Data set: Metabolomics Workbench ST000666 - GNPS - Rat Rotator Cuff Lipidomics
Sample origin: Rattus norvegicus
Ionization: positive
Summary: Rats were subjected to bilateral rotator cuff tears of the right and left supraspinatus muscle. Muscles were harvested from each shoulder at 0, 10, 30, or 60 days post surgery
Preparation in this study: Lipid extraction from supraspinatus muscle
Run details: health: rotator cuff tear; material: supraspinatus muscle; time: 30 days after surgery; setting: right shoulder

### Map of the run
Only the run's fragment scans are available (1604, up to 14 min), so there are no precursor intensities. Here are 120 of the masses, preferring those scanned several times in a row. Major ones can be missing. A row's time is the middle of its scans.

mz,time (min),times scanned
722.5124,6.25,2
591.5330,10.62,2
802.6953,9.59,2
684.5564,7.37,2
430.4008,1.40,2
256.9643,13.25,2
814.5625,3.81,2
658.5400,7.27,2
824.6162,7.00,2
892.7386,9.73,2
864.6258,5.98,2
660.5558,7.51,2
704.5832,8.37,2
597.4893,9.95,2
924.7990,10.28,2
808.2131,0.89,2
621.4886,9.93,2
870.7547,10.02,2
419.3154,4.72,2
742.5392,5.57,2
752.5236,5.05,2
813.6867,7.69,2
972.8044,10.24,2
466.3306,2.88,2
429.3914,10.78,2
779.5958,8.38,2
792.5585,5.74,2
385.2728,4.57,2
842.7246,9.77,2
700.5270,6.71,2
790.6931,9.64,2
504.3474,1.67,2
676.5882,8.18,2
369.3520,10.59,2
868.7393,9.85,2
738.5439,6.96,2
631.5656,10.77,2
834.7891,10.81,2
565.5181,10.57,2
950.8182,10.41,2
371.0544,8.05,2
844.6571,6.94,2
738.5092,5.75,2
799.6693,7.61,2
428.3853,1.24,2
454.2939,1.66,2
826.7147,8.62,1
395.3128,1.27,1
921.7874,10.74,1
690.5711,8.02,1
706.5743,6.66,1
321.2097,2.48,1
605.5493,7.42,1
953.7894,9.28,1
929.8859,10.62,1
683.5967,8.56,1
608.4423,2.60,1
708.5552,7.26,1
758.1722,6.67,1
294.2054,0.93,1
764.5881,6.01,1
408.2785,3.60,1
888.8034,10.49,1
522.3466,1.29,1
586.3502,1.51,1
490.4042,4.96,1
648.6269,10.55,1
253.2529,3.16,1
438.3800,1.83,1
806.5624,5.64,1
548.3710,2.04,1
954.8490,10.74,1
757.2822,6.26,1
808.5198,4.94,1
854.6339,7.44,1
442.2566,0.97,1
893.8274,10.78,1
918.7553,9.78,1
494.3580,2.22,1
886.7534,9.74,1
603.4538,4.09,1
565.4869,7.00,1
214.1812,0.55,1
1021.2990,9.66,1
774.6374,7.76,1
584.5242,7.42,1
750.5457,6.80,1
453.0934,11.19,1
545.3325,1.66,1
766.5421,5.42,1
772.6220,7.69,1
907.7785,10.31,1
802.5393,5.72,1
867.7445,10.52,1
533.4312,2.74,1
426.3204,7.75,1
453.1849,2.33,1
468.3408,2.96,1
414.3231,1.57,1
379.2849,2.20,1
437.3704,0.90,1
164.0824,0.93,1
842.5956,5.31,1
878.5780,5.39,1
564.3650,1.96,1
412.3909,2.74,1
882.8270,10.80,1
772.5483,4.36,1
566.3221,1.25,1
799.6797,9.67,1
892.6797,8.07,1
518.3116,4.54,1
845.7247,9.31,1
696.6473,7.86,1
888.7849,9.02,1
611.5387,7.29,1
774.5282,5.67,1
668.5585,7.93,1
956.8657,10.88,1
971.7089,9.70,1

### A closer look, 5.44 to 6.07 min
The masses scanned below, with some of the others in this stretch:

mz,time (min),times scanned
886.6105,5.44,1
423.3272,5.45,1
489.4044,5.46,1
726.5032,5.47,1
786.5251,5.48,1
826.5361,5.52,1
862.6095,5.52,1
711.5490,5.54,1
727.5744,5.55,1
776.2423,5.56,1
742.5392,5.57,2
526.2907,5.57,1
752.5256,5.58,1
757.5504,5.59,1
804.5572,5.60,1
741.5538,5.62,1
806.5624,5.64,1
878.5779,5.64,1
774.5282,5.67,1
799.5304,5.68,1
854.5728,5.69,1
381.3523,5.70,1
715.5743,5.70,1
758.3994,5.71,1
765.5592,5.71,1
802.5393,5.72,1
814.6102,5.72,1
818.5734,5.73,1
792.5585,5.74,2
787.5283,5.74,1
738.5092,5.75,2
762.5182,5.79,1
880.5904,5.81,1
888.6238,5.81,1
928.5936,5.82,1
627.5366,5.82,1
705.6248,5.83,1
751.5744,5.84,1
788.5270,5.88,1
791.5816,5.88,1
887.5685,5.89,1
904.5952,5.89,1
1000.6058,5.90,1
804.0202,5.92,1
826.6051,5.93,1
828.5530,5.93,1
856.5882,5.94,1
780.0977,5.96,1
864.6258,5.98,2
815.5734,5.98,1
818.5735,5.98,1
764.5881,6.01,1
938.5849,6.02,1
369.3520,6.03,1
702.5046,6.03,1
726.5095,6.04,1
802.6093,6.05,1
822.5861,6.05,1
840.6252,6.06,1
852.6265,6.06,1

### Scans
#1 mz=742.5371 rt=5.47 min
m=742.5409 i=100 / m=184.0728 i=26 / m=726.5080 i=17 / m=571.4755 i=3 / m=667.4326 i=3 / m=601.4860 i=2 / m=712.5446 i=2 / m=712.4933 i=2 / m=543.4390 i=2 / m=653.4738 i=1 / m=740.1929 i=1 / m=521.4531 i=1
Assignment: Ion formula probably C41H77NO8P+. Estimated probability 0.59.
Fragment ions: 184.0728: C5H15NO4P+ | 543.4390: C35H59O4+ | 601.4860: C38H65O5+ | 712.4933: C39H71NO8P+ loss of C2H6 | 726.5080: C40H73NO8P+ loss of CH4 | 742.5409: precursor

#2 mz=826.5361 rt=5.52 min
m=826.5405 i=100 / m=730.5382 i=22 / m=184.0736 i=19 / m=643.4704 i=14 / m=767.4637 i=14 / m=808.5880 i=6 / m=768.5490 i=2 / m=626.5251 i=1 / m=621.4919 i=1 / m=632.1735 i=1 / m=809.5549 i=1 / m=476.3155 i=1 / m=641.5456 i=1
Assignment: The ion is C46H78NNaO8P+. Estimated probability 0.99. Likely class: Glycerophospholipids.
Fragment ions: 767.4637: C43H69NaO8P+ loss of C3H9N | 826.5405: precursor

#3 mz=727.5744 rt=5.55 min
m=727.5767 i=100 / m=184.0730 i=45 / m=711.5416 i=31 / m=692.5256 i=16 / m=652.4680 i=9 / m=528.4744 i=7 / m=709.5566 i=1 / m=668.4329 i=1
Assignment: SM 36:3;O2, C41H79N2O6P, [M+H]+; sphingomyelin by its class-specific fragments. Sum composition; the individual chains are not resolved.
Fragment ions: 184.0730: C5H15NO4P+ | 711.5416: C40H76N2O6P+ loss of CH4 | 727.5767: precursor

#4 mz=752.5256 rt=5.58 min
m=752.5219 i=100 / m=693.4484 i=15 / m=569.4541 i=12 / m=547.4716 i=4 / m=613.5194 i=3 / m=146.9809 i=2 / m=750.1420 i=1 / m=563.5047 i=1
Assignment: Likely formula C40H76NO8P ([M+Na]+, ion C40H76NNaO8P+). Estimated probability 0.98.
Fragment ions: 146.9809: C2H5NaO4P+ | 563.5047: C36H67O4+ | 693.4484: C37H67NaO8P+ loss of C3H9N | 752.5219: precursor

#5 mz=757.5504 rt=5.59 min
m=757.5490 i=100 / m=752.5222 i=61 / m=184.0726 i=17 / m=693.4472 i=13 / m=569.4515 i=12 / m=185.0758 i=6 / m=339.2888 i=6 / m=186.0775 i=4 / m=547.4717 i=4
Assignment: Ion formula probably C41H78N2O8P+.

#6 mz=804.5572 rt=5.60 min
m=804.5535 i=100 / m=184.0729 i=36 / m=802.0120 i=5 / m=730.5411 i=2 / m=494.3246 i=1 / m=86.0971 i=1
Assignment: Level 3: PC 38:7 | C46H78NO8P | [M+H]+.
Fragment ions: 184.0729: C5H15NO4P+ | 804.5535: precursor

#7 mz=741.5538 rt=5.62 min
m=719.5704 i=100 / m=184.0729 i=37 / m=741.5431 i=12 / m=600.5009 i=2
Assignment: Ion formula probably C39H79N2NaO7P+. Much of the strong signal is not assigned to this ion.

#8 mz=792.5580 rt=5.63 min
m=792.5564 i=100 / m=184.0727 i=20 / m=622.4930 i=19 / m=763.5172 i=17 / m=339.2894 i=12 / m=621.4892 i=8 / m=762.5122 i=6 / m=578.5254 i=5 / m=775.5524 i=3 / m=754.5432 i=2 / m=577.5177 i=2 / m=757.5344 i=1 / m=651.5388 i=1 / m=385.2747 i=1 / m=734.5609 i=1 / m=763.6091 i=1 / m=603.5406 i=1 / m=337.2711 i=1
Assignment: Ion formula probably C45H79NO8P+. Estimated probability 0.74. Likely class: Glycerophospholipids. A better scan would help confirm this.
Fragment ions: 184.0727: C5H15NO4P+ | 339.2894: C21H39O3+ | 577.5177: C37H69O4+ | 578.5254: C33H73NO4P+ | 621.4892: C41H65O4+ | 763.5172: C43H74NO8P+• | 775.5524: C45H78NO7P+• | 792.5564: precursor

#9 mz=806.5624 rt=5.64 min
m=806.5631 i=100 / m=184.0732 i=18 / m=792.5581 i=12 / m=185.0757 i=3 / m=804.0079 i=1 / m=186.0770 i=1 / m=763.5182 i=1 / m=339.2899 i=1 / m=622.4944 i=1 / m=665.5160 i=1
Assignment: Tentatively the lipid PC 38:7 (C46H78NO8P, [M+H]+). What was isolated is the M+2 isotope of that ion. Estimated probability 0.69.

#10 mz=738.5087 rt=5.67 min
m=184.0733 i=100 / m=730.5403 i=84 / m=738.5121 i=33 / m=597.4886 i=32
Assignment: Ion formula probably C41H73NO8P+. Estimated probability 0.81. Likely class: Glycerophospholipids.
Fragment ions: 184.0733: C5H15NO4P+ | 597.4886: C39H65O4+ | 738.5121: precursor

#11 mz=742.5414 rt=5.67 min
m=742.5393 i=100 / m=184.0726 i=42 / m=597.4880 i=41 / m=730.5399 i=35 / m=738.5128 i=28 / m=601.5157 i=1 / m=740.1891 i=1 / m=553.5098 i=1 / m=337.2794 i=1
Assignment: Ion formula probably C41H77NO8P+. A better scan would help confirm this. Estimated probability 0.78.
Fragment ions: 184.0726: C5H15NO4P+ | 742.5393: precursor

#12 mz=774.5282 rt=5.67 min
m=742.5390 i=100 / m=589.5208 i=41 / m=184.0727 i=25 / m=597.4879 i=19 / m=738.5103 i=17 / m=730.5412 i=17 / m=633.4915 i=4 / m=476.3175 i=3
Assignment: Lipid: PS 35:2 (C41H76NO10P, [M+H]+). Sum composition; the individual chains are not resolved.
Fragment ions: 589.5208: C38H69O4+ | 730.5412: C40H77NO8P+ loss of CO2 | 738.5103: C41H73NO8P+ loss of 2 H2O

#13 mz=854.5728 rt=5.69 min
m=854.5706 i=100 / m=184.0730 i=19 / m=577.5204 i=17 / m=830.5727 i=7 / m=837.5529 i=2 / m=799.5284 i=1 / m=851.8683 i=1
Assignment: Ion formula probably C43H85NO13P+. Estimated probability 0.59.
Fragment ions: 184.0730: C5H15NO4P+ | 577.5204: C37H69O4+ | 799.5284: C40H80O13P+ loss of C3H5N | 837.5529: C43H82O13P+ loss of NH3 | 854.5706: precursor

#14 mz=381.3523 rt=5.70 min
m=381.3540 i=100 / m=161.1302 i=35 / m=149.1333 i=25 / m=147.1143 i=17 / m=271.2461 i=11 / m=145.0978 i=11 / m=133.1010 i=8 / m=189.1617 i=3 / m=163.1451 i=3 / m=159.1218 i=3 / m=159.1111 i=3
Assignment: Low-mass fragments fit 149.1333 C11H17+, 133.1010 C10H13+. No formula scored well. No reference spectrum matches.

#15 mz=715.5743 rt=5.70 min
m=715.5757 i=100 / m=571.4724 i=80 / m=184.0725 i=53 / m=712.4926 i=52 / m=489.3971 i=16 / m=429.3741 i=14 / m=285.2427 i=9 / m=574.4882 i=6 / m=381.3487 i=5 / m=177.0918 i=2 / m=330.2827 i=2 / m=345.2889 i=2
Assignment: SM 35:2;O2, C40H79N2O6P, [M+H]+; sphingomyelin by its class-specific fragments. Only the total of carbons and double bonds is known.
Fragment ions: 184.0725: C5H15NO4P+ | 285.2427: C17H33O3+ | 381.3487: C23H45N2O2+ | 715.5757: precursor

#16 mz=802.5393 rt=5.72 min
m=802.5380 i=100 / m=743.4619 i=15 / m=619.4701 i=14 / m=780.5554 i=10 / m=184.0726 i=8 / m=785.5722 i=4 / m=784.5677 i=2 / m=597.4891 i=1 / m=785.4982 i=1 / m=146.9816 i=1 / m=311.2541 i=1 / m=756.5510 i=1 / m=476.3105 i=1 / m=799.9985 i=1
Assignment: Probably PC 36:5, C44H78NO8P, as [M+Na]+. Estimated probability 0.81.
Fragment ions: 146.9816: C2H5NaO4P+ | 311.2541: C17H36NaO3+ | 476.3105: C22H48NNaO6P+ | 597.4891: C39H65O4+ | 743.4619: C41H69NaO8P+ loss of C3H9N | 802.5380: precursor

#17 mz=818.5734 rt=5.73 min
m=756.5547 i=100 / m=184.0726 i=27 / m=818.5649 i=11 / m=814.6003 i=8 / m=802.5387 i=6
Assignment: Ion formula probably C47H81NO8P+. A better scan would help confirm this.

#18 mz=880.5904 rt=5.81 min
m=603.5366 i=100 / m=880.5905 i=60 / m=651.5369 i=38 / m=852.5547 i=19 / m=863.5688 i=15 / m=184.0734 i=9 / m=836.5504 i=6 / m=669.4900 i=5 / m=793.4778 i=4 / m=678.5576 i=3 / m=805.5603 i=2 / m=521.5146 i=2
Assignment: Fragments are those of a phosphatidylinositol. Mass fits PI 36:2, C45H83O13P, as [M+NH4]+.
Fragment ions: 603.5366: C39H71O4+ | 669.4900: C38H69O9+ | 852.5547: C43H83NO13P+ loss of C2H4 | 863.5688: C45H84O13P+ loss of NH3 | 880.5905: precursor

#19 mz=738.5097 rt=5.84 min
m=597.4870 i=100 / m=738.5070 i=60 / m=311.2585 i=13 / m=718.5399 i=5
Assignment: Appears at about the same time as scan 12, and the two masses fit one molecule, C41H76NO10P, as [M+H]+ there and [M+H-2H2O]+ here. Without that clue: [M+H]+ of PE 36:5, C41H72NO8P (rule-based lipid annotation).
Fragment ions: 311.2585: C19H35O3+ | 597.4870: C39H65O4+ | 738.5070: precursor

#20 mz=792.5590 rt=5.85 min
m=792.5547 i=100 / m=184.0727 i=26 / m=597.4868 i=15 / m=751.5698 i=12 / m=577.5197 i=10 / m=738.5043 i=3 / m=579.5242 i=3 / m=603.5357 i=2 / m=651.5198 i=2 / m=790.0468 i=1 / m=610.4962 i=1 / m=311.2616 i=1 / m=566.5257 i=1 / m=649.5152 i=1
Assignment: Ion formula probably C45H79NO8P+. A better scan would help confirm this. Estimated probability 0.75.
Fragment ions: 184.0727: C5H15NO4P+ | 577.5197: C37H69O4+ | 603.5357: C39H71O4+ | 738.5043: C41H73NO8P+ loss of C4H6 | 792.5547: precursor

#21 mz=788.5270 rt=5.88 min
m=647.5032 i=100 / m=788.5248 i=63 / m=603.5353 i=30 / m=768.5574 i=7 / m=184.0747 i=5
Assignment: The ion is C45H75NO8P+. Estimated probability 0.90. Likely class: Glycerophospholipids.
Fragment ions: 184.0747: C12H10NO+ | 603.5353: C39H71O4+ | 647.5032: C43H67O4+ | 788.5248: precursor

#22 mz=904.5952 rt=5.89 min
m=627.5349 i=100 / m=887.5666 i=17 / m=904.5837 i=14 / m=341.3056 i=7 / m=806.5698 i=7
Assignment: Likely formula C47H83O13P ([M+NH4]+, ion C47H87NO13P+). Estimated probability 0.99.
Fragment ions: 341.3056: C21H41O3+ | 627.5349: C41H71O4+ | 806.5698: C46H81NO8P+ | 887.5666: C47H84O13P+ loss of NH3 | 904.5837: precursor

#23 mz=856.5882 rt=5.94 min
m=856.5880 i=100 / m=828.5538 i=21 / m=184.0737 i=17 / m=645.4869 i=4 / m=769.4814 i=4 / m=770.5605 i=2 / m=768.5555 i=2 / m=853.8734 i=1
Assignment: PC 42:9, C50H82NO8P, [M+H]+; phosphatidylcholine by its class-specific fragments. Only the total of carbons and double bonds is known.
Fragment ions: 184.0737: C5H15NO4P+ | 769.4814: C45H70O8P+ loss of C5H13N | 828.5538: C48H79NO8P+ loss of C2H4 | 856.5880: precursor

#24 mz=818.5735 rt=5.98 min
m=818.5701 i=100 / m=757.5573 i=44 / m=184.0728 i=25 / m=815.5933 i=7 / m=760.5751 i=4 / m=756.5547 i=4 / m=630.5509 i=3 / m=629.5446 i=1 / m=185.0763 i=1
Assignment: Ion formula probably C47H81NO8P+. A better scan would help confirm this.

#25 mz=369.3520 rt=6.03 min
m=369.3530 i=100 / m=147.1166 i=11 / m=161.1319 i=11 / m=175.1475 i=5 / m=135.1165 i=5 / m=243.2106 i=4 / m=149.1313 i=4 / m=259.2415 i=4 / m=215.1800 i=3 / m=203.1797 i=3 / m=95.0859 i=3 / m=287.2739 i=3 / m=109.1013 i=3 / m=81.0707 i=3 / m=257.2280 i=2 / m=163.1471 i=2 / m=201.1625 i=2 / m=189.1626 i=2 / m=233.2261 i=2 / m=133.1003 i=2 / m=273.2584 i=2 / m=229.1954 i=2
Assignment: The ion is C27H45+. Estimated probability 1.00.
Fragment ions: 81.0707: C6H9+ | 95.0859: C7H11+ | 109.1013: C8H13+ | 133.1003: C10H13+ | 135.1165: C10H15+ | 147.1166: C11H15+ | 161.1319: C12H17+ | 163.1471: C12H19+ | 175.1475: C13H19+ | 203.1797: C15H23+ | 215.1800: C16H23+ | 229.1954: C17H25+ | 233.2261: C17H29+ | 243.2106: C18H27+ | 259.2415: C19H31+ | 273.2584: C20H33+ loss of C7H12 | 287.2739: C21H35+ loss of C6H10 | 369.3530: precursor

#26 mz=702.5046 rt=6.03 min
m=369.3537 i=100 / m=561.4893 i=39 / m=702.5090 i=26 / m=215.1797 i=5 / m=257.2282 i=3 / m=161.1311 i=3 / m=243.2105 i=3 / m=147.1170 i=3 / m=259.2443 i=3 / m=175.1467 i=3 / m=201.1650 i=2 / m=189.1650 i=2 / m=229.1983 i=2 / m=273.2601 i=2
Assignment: Lipid: PE 33:2 (C38H72NO8P, [M+H]+).
Fragment ions: 215.1797: C16H23+ | 561.4893: C36H65O4+ | 702.5090: precursor

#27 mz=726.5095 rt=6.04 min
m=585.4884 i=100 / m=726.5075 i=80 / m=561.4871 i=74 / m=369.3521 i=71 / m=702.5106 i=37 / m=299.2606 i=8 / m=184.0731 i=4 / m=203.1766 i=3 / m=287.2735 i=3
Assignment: phosphatidylethanolamine; PE 35:4; C40H72NO8P; [M+H]+.
Fragment ions: 369.3521: C27H45+ | 561.4871: C36H65O4+ | 585.4884: C38H65O4+ | 726.5075: precursor

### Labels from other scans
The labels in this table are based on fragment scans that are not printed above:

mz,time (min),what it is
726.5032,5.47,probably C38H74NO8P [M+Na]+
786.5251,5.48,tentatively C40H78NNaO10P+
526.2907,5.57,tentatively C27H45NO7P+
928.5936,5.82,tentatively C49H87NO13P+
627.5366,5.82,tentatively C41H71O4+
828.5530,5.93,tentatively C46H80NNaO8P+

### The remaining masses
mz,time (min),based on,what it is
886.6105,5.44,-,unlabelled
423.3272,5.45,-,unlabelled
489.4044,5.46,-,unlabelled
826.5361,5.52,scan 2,C46H78NNaO8P+
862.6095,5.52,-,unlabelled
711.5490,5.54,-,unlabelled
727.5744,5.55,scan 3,"SM 36:3;O2, C41H79N2O6P [M+H]+"
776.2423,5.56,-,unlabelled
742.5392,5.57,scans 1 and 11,tentatively C41H77NO8P+
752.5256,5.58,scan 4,probably C40H76NO8P [M+Na]+
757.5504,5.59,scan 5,tentatively C41H78N2O8P+
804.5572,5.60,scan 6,"PC 38:7, C46H78NO8P [M+H]+"
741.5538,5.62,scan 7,tentatively C39H79N2NaO7P+ (the spectrum may be mixed)
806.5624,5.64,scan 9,perhaps an isotope peak of C46H79NO8P+
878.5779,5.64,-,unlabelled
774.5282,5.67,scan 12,"PS 35:2, C41H76NO10P [M+H]+"
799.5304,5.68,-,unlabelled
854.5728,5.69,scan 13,tentatively C43H85NO13P+
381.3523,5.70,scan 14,unlabelled
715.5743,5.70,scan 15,"SM 35:2;O2, C40H79N2O6P [M+H]+"
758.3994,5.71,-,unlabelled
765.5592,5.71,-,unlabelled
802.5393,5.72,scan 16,"likely PC 36:5, C44H78NO8P [M+Na]+"
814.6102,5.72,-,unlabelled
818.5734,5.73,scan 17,tentatively C47H81NO8P+
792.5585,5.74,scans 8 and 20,tentatively C45H79NO8P+
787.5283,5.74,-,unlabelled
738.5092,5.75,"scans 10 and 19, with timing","PE 36:5, C41H72NO8P [M+H]+, though it may just be [M+H-2H2O]+ of the molecule that gives 774.5282 (PS 35:2)"
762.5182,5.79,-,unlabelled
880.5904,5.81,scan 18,"PI 36:2, C45H83O13P [M+NH4]+"
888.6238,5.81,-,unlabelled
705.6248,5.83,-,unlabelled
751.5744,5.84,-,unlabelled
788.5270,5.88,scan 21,C45H75NO8P+
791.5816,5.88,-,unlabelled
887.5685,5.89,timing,probably [M+H]+ of the molecule that gives 904.5952 (C47H83O13P)
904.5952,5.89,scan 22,probably C47H83O13P [M+NH4]+
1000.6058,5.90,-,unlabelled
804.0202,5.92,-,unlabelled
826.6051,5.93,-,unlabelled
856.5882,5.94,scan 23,"PC 42:9, C50H82NO8P [M+H]+"
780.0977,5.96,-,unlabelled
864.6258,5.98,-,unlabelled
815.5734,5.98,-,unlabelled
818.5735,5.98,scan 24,tentatively C47H81NO8P+
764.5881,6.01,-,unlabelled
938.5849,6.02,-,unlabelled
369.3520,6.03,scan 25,C27H45+
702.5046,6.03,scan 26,"PE 33:2, C38H72NO8P [M+H]+"
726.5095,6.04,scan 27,"PE 35:4, C40H72NO8P [M+H]+"
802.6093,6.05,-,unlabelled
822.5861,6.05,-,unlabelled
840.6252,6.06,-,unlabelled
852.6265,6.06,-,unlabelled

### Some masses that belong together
- At 5.89 min, 2 masses probably come from one molecule, C47H83O13P: 904.5952 [M+NH4]+ and 887.5685 [M+H]+.